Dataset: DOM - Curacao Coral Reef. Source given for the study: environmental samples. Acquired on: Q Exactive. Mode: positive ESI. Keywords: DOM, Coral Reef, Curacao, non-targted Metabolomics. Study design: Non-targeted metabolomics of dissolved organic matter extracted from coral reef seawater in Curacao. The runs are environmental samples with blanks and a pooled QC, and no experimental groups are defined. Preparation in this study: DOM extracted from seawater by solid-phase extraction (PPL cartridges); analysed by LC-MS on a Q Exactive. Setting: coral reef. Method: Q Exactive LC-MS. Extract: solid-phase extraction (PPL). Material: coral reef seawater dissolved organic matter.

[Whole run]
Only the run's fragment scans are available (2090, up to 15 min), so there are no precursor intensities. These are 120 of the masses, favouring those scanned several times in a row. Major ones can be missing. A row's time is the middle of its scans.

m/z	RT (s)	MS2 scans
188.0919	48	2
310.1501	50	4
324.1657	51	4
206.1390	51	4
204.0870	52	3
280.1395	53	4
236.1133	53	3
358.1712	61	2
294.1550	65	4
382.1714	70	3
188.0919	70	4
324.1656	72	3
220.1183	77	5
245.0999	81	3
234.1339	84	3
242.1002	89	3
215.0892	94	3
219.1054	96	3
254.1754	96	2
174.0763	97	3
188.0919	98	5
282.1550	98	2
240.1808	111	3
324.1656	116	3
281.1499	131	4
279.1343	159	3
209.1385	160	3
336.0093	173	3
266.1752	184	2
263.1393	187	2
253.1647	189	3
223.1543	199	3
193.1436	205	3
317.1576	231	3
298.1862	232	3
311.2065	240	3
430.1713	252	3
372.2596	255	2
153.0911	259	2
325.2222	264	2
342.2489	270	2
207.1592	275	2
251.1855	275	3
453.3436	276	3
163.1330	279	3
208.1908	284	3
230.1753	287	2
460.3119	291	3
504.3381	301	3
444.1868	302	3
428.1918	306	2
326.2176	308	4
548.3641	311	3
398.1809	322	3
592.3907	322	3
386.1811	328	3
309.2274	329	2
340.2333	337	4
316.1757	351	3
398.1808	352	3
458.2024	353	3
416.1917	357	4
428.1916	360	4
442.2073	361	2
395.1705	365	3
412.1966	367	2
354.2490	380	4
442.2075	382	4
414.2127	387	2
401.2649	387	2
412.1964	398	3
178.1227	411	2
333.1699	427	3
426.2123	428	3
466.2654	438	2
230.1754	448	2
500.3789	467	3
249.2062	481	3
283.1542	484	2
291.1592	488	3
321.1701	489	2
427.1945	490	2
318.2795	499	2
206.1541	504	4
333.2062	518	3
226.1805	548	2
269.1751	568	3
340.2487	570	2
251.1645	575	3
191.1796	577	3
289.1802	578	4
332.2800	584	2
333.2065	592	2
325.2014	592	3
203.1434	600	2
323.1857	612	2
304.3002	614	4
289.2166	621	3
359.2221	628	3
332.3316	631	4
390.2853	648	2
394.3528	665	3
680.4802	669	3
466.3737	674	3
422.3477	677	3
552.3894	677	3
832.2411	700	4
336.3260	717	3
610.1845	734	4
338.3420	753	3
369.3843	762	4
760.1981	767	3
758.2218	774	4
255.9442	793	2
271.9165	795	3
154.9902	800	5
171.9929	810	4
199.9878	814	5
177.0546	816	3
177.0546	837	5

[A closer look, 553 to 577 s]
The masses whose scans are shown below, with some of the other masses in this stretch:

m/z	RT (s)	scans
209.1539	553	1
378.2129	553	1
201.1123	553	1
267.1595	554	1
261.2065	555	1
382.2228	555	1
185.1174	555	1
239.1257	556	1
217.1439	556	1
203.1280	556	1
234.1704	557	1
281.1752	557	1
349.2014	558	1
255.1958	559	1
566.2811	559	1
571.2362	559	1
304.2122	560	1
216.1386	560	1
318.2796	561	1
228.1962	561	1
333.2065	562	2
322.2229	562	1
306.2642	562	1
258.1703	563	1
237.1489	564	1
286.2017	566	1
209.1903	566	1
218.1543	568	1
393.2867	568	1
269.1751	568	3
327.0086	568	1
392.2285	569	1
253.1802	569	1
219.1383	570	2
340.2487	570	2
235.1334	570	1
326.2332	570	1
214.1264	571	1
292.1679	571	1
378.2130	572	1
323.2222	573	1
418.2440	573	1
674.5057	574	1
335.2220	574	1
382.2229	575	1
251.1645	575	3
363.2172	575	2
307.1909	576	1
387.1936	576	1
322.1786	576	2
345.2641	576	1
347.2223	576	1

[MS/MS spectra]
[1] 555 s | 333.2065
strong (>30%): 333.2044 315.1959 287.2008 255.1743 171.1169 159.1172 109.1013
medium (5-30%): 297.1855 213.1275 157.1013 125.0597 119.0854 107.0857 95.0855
Composition C20H29O4+; not identified further. (p = 1.00).
Peak formulas, by exact mass: 95.0855 C7H11+; 107.0857 C8H11+; 109.1013 C8H13+; 119.0854 C9H11+; 125.0597 C7H9O2+; 157.1013 C12H13+ (loss of C8H16O4); 159.1172 C12H15+ (loss of C8H14O4); 171.1169 C13H15+ (loss of C7H14O4); 213.1275 C15H17O+ (loss of C5H12O3); 255.1743 C18H23O+ (loss of C2H6O3); 287.2008 C19H27O2+ (loss of CH2O2); 297.1855 C20H25O2+ (loss of 2 H2O); 315.1959 C20H27O3+ (loss of H2O); 333.2044 C20H29O4+ (precursor)

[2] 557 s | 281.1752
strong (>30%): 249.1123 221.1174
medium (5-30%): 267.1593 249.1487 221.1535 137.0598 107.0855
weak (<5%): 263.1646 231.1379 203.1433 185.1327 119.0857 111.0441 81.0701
Ion formula probably C16H25O4+. A better scan would help confirm this. (p = 0.65).
Peak formulas, by exact mass: 107.0855 C8H11+ (loss of C8H14O4); 137.0598 C8H9O2+ (loss of C8H16O2); 203.1433 C14H19O+ (loss of C2H6O3); 221.1174 C13H17O3+ (loss of C3H8O); 221.1535 C14H21O2+ (loss of C2H4O2); 249.1487 C15H21O3+ (loss of CH4O); 263.1646 C16H23O3+ (loss of H2O); 267.1593 C15H23O4+ (loss of CH2)

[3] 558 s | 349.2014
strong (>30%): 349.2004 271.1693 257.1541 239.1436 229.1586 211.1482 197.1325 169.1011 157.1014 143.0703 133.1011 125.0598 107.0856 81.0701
Composition C20H29O5+; not identified further. (p = 1.00).
Peak formulas, by exact mass: 81.0701 C6H9+; 107.0856 C8H11+; 125.0598 C7H9O2+; 133.1011 C10H13+; 143.0703 C7H11O3+; 157.1014 C12H13+ (loss of C8H16O5); 169.1011 C13H13+ (loss of C7H16O5); 197.1325 C15H17+ (loss of C5H12O5); 211.1482 C16H19+ (loss of C4H10O5); 229.1586 C16H21O+ (loss of C4H8O4); 239.1436 C17H19O+; 257.1541 C17H21O2+ (loss of C3H8O3); 271.1693 C18H23O2+ (loss of C2H6O3); 349.2004 C20H29O5+ (precursor)

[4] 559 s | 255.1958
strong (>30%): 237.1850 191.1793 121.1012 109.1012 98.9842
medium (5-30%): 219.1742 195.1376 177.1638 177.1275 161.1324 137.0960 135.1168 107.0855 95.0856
C15H27O3+; most likely C15H26O3 as [M+H]+. No structure assigned. (p = 0.83).
Peak formulas, by exact mass: 95.0856 C7H11+ (loss of C8H16O3); 107.0855 C8H11+ (loss of C7H16O3); 109.1012 C8H13+ (loss of C7H14O3); 121.1012 C9H13+ (loss of C6H14O3); 135.1168 C10H15+ (loss of C5H12O3); 137.0960 C9H13O+ (loss of C6H14O2); 161.1324 C12H17+; 177.1275 C12H17O+; 177.1638 C13H21+ (loss of C2H6O3); 191.1793 C14H23+ (loss of CH2O2 + H2O); 195.1376 C12H19O2+ (loss of C3H8O); 219.1742 C15H23O+ (loss of 2 H2O); 237.1850 C15H25O2+ (loss of H2O)

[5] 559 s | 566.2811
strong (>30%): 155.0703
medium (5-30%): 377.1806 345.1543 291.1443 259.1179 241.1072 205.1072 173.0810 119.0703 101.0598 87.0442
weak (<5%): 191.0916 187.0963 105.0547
C25H44NO13+; most likely C25H40O13 as [M+NH4]+. No structure assigned. (p = 0.99). Likely class: Carboxylic acids and derivatives.
Peak formulas, by exact mass: 87.0442 C4H7O2+; 101.0598 C5H9O2+; 119.0703 C5H11O3+; 155.0703 C8H11O3+; 173.0810 C8H13O4+; 187.0963 C9H15O4+; 205.1072 C9H17O5+; 241.1072 C12H17O5+; 259.1179 C12H19O6+; 291.1443 C13H23O7+; 345.1543 C16H25O8+; 377.1806 C17H29O9+ (loss of C8H15NO4)
Candidates for C25H40O13 [M+NH4]+, with the chance of each: COC(=O)CC(C)OC(=O)CC(C)OC(=O)CC(C)OC(=O)CC(C)OC(=O)CC(C)OC(=O)CC(C)O (in silico), p=16%; none of these, p=84%

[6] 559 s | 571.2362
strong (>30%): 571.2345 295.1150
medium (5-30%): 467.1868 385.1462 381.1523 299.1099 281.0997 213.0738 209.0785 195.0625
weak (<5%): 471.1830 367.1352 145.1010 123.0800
Elutes with scan 5, and together they fit one molecule, C25H40O13, as [M+NH4]+ there and [M+Na]+ here. So this ion is probably C25H40NaO13+.
Peak formulas, by exact mass: 123.0800 C8H11O+; 145.1010 C11H13+; 195.0625 C8H12NaO4+; 209.0785 C9H14NaO4+; 213.0738 C8H14NaO5+; 281.0997 C12H18NaO6+; 295.1150 C13H20NaO6+; 299.1099 C12H20NaO7+; 367.1352 C16H24NaO8+; 381.1523 C17H26NaO8+ (loss of C8H14O5); 385.1462 C16H26NaO9+ (loss of C9H14O4); 471.1830 C20H32NaO11+ (loss of C5H8O2); 571.2345 C25H40NaO13+ (precursor)
Candidates for C25H40O13 [M+Na]+, with the chance of each: COC(=O)CC(C)OC(=O)CC(C)OC(=O)CC(C)OC(=O)CC(C)OC(=O)CC(C)OC(=O)CC(C)O (in silico), p=18%; CCC(O)C(=O)OC(CC)C(=O)OC(CC)C(=O)OC(CC)C(=O)OC(CC)C(=O)OC(CC)C(=O)OC, p=4%; none of these, p=78%

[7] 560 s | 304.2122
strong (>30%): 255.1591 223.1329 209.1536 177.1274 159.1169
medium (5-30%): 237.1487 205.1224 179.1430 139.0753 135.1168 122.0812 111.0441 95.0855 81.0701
Composition C15H30NO5+; not identified further. (p = 1.00).
Peak formulas, by exact mass: 81.0701 C6H9+; 95.0855 C7H11+; 111.0441 C6H7O2+; 135.1168 C10H15+; 139.0753 C8H11O2+; 159.1169 C12H15+; 177.1274 C12H17O+; 179.1430 C12H19O+; 205.1224 C13H17O2+; 209.1536 C13H21O2+; 223.1329 C13H19O3+; 237.1487 C14H21O3+; 255.1591 C14H23O4+

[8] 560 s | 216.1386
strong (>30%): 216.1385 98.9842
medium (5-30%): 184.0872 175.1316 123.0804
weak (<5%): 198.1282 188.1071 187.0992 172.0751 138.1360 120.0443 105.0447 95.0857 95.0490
Ion formula probably C14H18NO+. This spectrum alone may not be enough to confirm it.

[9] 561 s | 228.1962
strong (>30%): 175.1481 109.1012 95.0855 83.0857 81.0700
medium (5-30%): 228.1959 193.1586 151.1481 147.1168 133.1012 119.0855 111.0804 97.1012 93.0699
Composition C13H26NO2+; not identified further. (p = 1.00). Likely class: Fatty Acyls.
Peak formulas, by exact mass: 81.0700 C6H9+ (loss of C7H17NO2); 83.0857 C6H11+ (loss of C7H15NO2); 93.0699 C7H9+; 95.0855 C7H11+ (loss of C6H15NO2); 97.1012 C7H13+ (loss of C6H13NO2); 109.1012 C8H13+ (loss of C5H13NO2); 111.0804 C7H11O+ (loss of C6H15NO); 119.0855 C9H11+; 133.1012 C10H13+; 147.1168 C11H15+; 151.1481 C11H19+ (loss of C2H7NO2); 175.1481 C13H19+ (loss of 2 H2O + NH3); 193.1586 C13H21O+ (loss of H2O + NH3); 228.1959 C13H26NO2+ (precursor)

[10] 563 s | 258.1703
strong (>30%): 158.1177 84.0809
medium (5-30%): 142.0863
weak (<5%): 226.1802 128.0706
Composition C13H24NO4+; not identified further. (p = 1.00).
Peak formulas, by exact mass: 84.0809 C5H10N+ (loss of C8H14O4); 142.0863 C7H12NO2+ (loss of C6H12O2); 158.1177 C8H16NO2+ (loss of C5H8O2)

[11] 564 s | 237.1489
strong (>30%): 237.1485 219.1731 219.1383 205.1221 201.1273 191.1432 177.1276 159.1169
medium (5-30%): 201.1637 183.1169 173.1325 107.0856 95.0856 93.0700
Composition C14H21O3+; not identified further. (p = 0.99).
Peak formulas, by exact mass: 93.0700 C7H9+ (loss of C7H12O3); 95.0856 C7H11+ (loss of C7H10O3); 107.0856 C8H11+ (loss of C6H10O3); 159.1169 C12H15+ (loss of C2H6O3); 173.1325 C13H17+ (loss of CH2O2 + H2O); 177.1276 C12H17O+ (loss of C2H4O2); 183.1169 C14H15+ (loss of 3 H2O); 191.1432 C13H19O+ (loss of CH2O2); 201.1273 C14H17O+ (loss of 2 H2O); 205.1221 C13H17O2+ (loss of CH4O); 219.1383 C14H19O2+ (loss of H2O); 237.1485 C14H21O3+ (precursor)

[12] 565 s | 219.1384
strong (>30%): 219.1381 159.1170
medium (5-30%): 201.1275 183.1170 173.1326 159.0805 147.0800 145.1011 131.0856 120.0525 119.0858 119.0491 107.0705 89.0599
Composition C14H19O2+; not identified further. (p = 1.00).
Peak formulas, by exact mass: 119.0491 C8H7O+ (loss of C6H12O); 119.0858 C9H11+ (loss of C5H8O2); 131.0856 C10H11+ (loss of C4H8O2); 145.1011 C11H13+ (loss of C3H6O2); 147.0800 C10H11O+ (loss of C4H8O); 159.0805 C11H11O+ (loss of C3H8O); 159.1170 C12H15+ (loss of C2H4O2); 173.1326 C13H17+ (loss of CH2O2); 183.1170 C14H15+ (loss of 2 H2O); 201.1275 C14H17O+ (loss of H2O); 219.1381 C14H19O2+ (precursor)

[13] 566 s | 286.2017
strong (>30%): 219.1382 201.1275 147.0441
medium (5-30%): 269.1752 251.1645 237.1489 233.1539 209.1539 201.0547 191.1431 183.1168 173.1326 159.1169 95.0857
C15H28NO4+; most likely C15H24O4 as [M+NH4]+. No structure assigned. (p = 0.98).
Peak formulas, by exact mass: 95.0857 C7H11+ (loss of C8H17NO4); 147.0441 C9H7O2+; 159.1169 C12H15+; 173.1326 C13H17+; 183.1168 C14H15+; 191.1431 C13H19O+; 201.1275 C14H17O+; 209.1539 C13H21O2+ (loss of C2H7NO2); 219.1382 C14H19O2+; 233.1539 C15H21O2+ (loss of 2 H2O + NH3); 237.1489 C14H21O3+; 251.1645 C15H23O3+ (loss of H2O + NH3); 269.1752 C15H25O4+ (loss of NH3)

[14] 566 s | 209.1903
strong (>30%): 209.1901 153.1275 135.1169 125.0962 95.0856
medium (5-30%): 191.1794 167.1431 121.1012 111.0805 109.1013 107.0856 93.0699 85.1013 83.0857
Composition C14H25O+; not identified further. (p = 1.00).
Peak formulas, by exact mass: 83.0857 C6H11+ (loss of C8H14O); 85.1013 C6H13+ (loss of C8H12O); 93.0699 C7H9+ (loss of C7H16O); 95.0856 C7H11+ (loss of C7H14O); 107.0856 C8H11+ (loss of C6H14O); 109.1013 C8H13+ (loss of C6H12O); 111.0805 C7H11O+ (loss of C7H14); 121.1012 C9H13+ (loss of C5H12O); 125.0962 C8H13O+ (loss of C6H12); 135.1169 C10H15+ (loss of C4H10O); 153.1275 C10H17O+ (loss of C4H8); 167.1431 C11H19O+ (loss of C3H6); 191.1794 C14H23+ (loss of H2O); 209.1901 C14H25O+ (precursor)

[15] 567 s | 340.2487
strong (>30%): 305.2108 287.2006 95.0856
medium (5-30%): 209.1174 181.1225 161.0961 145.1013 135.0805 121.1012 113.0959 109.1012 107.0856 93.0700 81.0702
Composition C19H34NO4+; not identified further. (p = 1.00).
Peak formulas, by exact mass: 81.0702 C6H9+; 93.0700 C7H9+; 95.0856 C7H11+; 107.0856 C8H11+; 109.1012 C8H13+; 113.0959 C7H13O+; 121.1012 C9H13+; 135.0805 C9H11O+; 145.1013 C11H13+; 161.0961 C11H13O+; 181.1225 C11H17O2+ (loss of C8H17NO2); 209.1174 C12H17O3+ (loss of C7H17NO); 287.2006 C19H27O2+ (loss of 2 H2O + NH3); 305.2108 C19H29O3+ (loss of H2O + NH3)

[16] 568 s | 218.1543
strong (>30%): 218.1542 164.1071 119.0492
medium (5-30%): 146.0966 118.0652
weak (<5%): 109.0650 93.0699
C14H20NO+; most likely C14H19NO as [M+H]+. No structure assigned. (p = 0.98). Likely class: Benzene and substituted derivatives.
Peak formulas, by exact mass: 118.0652 C8H8N+ (loss of C6H12O); 119.0492 C8H7O+ (loss of C6H13N); 146.0966 C10H12N+ (loss of C4H8O); 164.1071 C10H14NO+ (loss of C4H6); 218.1542 C14H20NO+ (precursor)

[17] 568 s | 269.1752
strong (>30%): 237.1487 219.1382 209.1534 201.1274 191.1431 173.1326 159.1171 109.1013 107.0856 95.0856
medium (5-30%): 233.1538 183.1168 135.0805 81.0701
Appears at about the same time as scan 13, and the two masses fit one molecule, C15H24O4, as [M+NH4]+ there and [M+H]+ here. So this ion is probably C15H25O4+.
Peak formulas, by exact mass: 81.0701 C6H9+ (loss of C9H16O4); 95.0856 C7H11+ (loss of C8H14O4); 107.0856 C8H11+ (loss of C7H14O4); 109.1013 C8H13+ (loss of C7H12O4); 135.0805 C9H11O+ (loss of C6H14O3); 159.1171 C12H15+; 173.1326 C13H17+; 183.1168 C14H15+; 191.1431 C13H19O+ (loss of C2H6O3); 201.1274 C14H17O+; 209.1534 C13H21O2+ (loss of C2H4O2); 219.1382 C14H19O2+; 233.1538 C15H21O2+ (loss of 2 H2O); 237.1487 C14H21O3+ (loss of CH4O)

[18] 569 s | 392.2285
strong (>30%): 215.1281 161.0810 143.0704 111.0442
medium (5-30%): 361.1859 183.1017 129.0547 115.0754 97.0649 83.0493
C18H34NO8+; most likely C18H30O8 as [M+NH4]+. No structure assigned. (p = 1.00).
Peak formulas, by exact mass: 83.0493 C5H7O+; 97.0649 C6H9O+; 111.0442 C6H7O2+; 115.0754 C6H11O2+; 129.0547 C6H9O3+; 143.0704 C7H11O3+; 161.0810 C7H13O4+; 183.1017 C10H15O3+; 215.1281 C11H19O4+ (loss of C7H15NO4); 361.1859 C17H29O8+ (loss of CH5N)
Candidates for C18H30O8 [M+NH4]+, with the chance of each: COC(=O)CCCCC(=O)OCCCCOC(=O)CCCCC(=O)OC, p=31%; none of these, p=69%

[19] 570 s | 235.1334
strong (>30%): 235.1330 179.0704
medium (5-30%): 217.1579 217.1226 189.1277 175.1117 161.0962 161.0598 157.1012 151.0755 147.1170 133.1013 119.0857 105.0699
C14H19O3+; most likely C14H18O3 as [M+H]+. No structure assigned. (p = 0.73).
Peak formulas, by exact mass: 105.0699 C8H9+ (loss of C6H10O3); 119.0857 C9H11+ (loss of C5H8O3); 133.1013 C10H13+ (loss of C4H6O3); 147.1170 C11H15+ (loss of C3H4O3); 151.0755 C9H11O2+ (loss of C5H8O); 157.1012 C12H13+ (loss of C2H6O3); 161.0598 C10H9O2+ (loss of C4H10O); 161.0962 C11H13O+ (loss of C3H6O2); 175.1117 C12H15O+ (loss of C2H4O2); 179.0704 C10H11O3+ (loss of C4H8); 189.1277 C13H17O+ (loss of CH2O2); 217.1226 C14H17O2+ (loss of H2O); 235.1330 C14H19O3+ (precursor)

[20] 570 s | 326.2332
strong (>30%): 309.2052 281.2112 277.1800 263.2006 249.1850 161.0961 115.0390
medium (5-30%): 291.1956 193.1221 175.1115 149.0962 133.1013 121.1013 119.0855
Composition C18H32NO4+; not identified further. (p = 0.98).
Peak formulas, by exact mass: 115.0390 C5H7O3+; 119.0855 C9H11+; 121.1013 C9H13+; 133.1013 C10H13+ (loss of C8H19NO4); 149.0962 C10H13O+ (loss of C8H19NO3); 161.0961 C11H13O+; 175.1115 C12H15O+; 193.1221 C12H17O2+ (loss of C6H15NO2); 249.1850 C16H25O2+ (loss of C2H7NO2); 263.2006 C17H27O2+ (loss of CH5NO2); 277.1800 C17H25O3+; 281.2112 C17H29O3+ (loss of CH3NO); 291.1956 C18H27O3+ (loss of H2O + NH3); 309.2052 C18H29O4+ (loss of NH3)

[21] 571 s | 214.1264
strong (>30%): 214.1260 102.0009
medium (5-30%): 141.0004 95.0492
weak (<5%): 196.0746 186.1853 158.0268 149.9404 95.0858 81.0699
Octhilinone, CCCCCCCCn1sccc1=O; C11H19NOS, [M+H]+. No standard was run. (p = 0.91).
Peak formulas, by exact mass: 95.0492 C6H7O+ (loss of C5H13NS); 95.0858 C7H11+ (loss of C4H9NOS); 102.0009 C3H4NOS+ (loss of C8H16); 214.1260 C11H20NOS+ (precursor)
Candidates for C11H19NOS [M+H]+, with the chance of each: Octhilinone, CCCCCCCCn1sccc1=O, p=91%; none of these, p=9%

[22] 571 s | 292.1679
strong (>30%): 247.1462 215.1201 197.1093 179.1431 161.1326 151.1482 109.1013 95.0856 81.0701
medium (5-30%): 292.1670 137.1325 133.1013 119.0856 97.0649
Precursor loses CH3NO to 247.1462, C2H8NO4P to 151.1482. Fragments with one fitting formula: 161.1326 C12H17+, 151.1482 C11H19+, 137.1325 C10H17+, 133.1013 C10H13+, 119.0856 C9H11+, 109.1013 C8H13+, 97.0649 C6H9O+, 95.0856 C7H11+, 81.0701 C6H9+. No confident formula. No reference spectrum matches.

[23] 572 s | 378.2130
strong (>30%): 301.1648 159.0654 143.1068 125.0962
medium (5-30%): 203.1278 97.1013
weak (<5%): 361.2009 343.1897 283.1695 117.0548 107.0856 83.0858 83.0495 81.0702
C17H32NO8+; most likely C17H28O8 as [M+NH4]+. No structure assigned. (p = 1.00). Likely class: Glycerolipids.
Peak formulas, by exact mass: 97.1013 C7H13+; 107.0856 C8H11+; 117.0548 C5H9O3+; 125.0962 C8H13O+; 143.1068 C8H15O2+; 159.0654 C7H11O4+; 203.1278 C10H19O4+ (loss of C7H13NO4); 301.1648 C15H25O6+ (loss of C2H7NO2)

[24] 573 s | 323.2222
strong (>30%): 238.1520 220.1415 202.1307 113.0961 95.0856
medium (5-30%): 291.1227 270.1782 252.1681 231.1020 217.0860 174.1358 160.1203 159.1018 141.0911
Ion formula probably C19H31O4+. Much of the strong signal is not assigned to this ion.

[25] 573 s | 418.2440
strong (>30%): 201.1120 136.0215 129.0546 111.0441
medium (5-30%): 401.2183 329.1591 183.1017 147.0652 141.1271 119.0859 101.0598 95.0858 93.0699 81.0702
Composition C20H36NO8+; not identified further. (p = 1.00).
Peak formulas, by exact mass: 81.0702 C6H9+; 93.0699 C7H9+; 95.0858 C7H11+; 101.0598 C5H9O2+; 111.0441 C6H7O2+; 119.0859 C9H11+; 129.0546 C6H9O3+; 141.1271 C9H17O+; 147.0652 C6H11O4+; 183.1017 C10H15O3+; 201.1120 C10H17O4+; 329.1591 C16H25O7+ (loss of C4H11NO); 401.2183 C20H33O8+ (loss of NH3)

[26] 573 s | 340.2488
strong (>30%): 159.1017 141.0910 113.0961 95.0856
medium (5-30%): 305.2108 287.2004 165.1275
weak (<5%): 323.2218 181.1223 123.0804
Composition C19H34NO4+; not identified further. (p = 1.00).
Peak formulas, by exact mass: 95.0856 C7H11+; 113.0961 C7H13O+; 123.0804 C8H11O+; 141.0910 C8H13O2+ (loss of C11H21NO2); 159.1017 C8H15O3+ (loss of C11H19NO); 165.1275 C11H17O+ (loss of C8H17NO3); 287.2004 C19H27O2+ (loss of 2 H2O + NH3); 305.2108 C19H29O3+ (loss of H2O + NH3)

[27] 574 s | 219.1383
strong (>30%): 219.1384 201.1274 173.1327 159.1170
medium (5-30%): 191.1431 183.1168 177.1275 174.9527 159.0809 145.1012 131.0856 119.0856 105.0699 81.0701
Composition C14H19O2+; not identified further. (p = 1.00).
Peak formulas, by exact mass: 81.0701 C6H9+ (loss of C8H10O2); 105.0699 C8H9+ (loss of C6H10O2); 119.0856 C9H11+ (loss of C5H8O2); 131.0856 C10H11+ (loss of C4H8O2); 145.1012 C11H13+ (loss of C3H6O2); 159.0809 C11H11O+ (loss of C3H8O); 159.1170 C12H15+ (loss of C2H4O2); 173.1327 C13H17+ (loss of CH2O2); 177.1275 C12H17O+ (loss of C2H2O); 183.1168 C14H15+ (loss of 2 H2O); 191.1431 C13H19O+ (loss of CO); 201.1274 C14H17O+ (loss of H2O); 219.1384 C14H19O2+ (precursor)

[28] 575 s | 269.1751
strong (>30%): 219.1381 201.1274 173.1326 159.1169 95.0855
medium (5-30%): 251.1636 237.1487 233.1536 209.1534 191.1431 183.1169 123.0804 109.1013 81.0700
Elutes with scan 13, and the two masses fit one molecule, C15H24O4, as [M+NH4]+ there and [M+H]+ here. The ion is then C15H25O4+.
Peak formulas, by exact mass: 81.0700 C6H9+ (loss of C9H16O4); 95.0855 C7H11+ (loss of C8H14O4); 109.1013 C8H13+ (loss of C7H12O4); 123.0804 C8H11O+ (loss of C7H14O3); 159.1169 C12H15+; 173.1326 C13H17+; 183.1169 C14H15+; 191.1431 C13H19O+ (loss of C2H6O3); 201.1274 C14H17O+; 209.1534 C13H21O2+ (loss of C2H4O2); 219.1381 C14H19O2+; 233.1536 C15H21O2+ (loss of 2 H2O); 237.1487 C14H21O3+ (loss of CH4O); 251.1636 C15H23O3+ (loss of H2O)

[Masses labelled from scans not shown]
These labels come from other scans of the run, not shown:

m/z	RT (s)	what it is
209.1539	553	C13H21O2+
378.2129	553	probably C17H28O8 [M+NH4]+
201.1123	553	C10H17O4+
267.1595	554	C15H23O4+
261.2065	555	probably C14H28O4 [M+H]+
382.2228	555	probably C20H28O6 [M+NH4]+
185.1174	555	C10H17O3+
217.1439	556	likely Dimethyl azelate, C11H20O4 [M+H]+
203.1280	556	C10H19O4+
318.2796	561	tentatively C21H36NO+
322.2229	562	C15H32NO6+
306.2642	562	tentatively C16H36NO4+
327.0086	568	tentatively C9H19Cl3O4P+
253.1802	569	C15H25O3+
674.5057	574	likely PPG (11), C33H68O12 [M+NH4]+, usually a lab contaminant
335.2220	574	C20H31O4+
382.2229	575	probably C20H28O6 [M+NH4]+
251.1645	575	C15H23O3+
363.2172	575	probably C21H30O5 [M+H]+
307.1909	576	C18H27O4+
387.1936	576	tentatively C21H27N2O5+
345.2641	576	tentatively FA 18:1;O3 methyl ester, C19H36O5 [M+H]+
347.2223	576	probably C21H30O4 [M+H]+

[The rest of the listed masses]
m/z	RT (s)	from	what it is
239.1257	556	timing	probably [M+Na]+ of the molecule that gives 217.1439 (likely Dimethyl azelate)
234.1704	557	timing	probably [M+NH4]+ of the molecule that gives 217.1439 (likely Dimethyl azelate)
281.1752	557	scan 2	tentatively C16H25O4+
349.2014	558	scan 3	C20H29O5+
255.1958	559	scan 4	probably C15H26O3 [M+H]+
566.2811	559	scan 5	probably C25H40O13 [M+NH4]+
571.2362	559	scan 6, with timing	probably [M+Na]+ of the molecule that gives 566.2811 (C25H40O13)
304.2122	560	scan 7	C15H30NO5+
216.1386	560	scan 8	tentatively C14H18NO+
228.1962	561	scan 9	C13H26NO2+
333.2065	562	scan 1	C20H29O4+
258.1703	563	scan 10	C13H24NO4+
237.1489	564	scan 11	C14H21O3+
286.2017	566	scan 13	probably C15H24O4 [M+NH4]+
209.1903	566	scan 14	C14H25O+
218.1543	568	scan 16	probably C14H19NO [M+H]+
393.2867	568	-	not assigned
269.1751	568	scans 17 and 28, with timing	probably [M+H]+ of the molecule that gives 286.2017 (C15H24O4)
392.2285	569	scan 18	probably C18H30O8 [M+NH4]+
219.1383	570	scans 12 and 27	C14H19O2+
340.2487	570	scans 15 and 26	C19H34NO4+
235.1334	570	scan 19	probably C14H18O3 [M+H]+
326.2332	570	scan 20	C18H32NO4+
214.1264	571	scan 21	Octhilinone, C11H19NOS [M+H]+, usually a lab contaminant
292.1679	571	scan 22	not assigned
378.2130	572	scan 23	probably C17H28O8 [M+NH4]+
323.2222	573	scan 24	tentatively C19H31O4+ (the spectrum may be mixed)
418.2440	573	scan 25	C20H36NO8+
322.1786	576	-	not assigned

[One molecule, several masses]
- At 556 s, 3 masses probably come from one molecule, likely Dimethyl azelate (C11H20O4): 217.1439 [M+H]+, 239.1257 [M+Na]+ and 234.1704 [M+NH4]+.
- At 559 s, 2 masses probably come from one molecule, C25H40O13: 566.2811 [M+NH4]+ and 571.2362 [M+Na]+.
- At 566 s, 2 masses probably come from one molecule, C15H24O4: 286.2017 [M+NH4]+ and 269.1751 [M+H]+.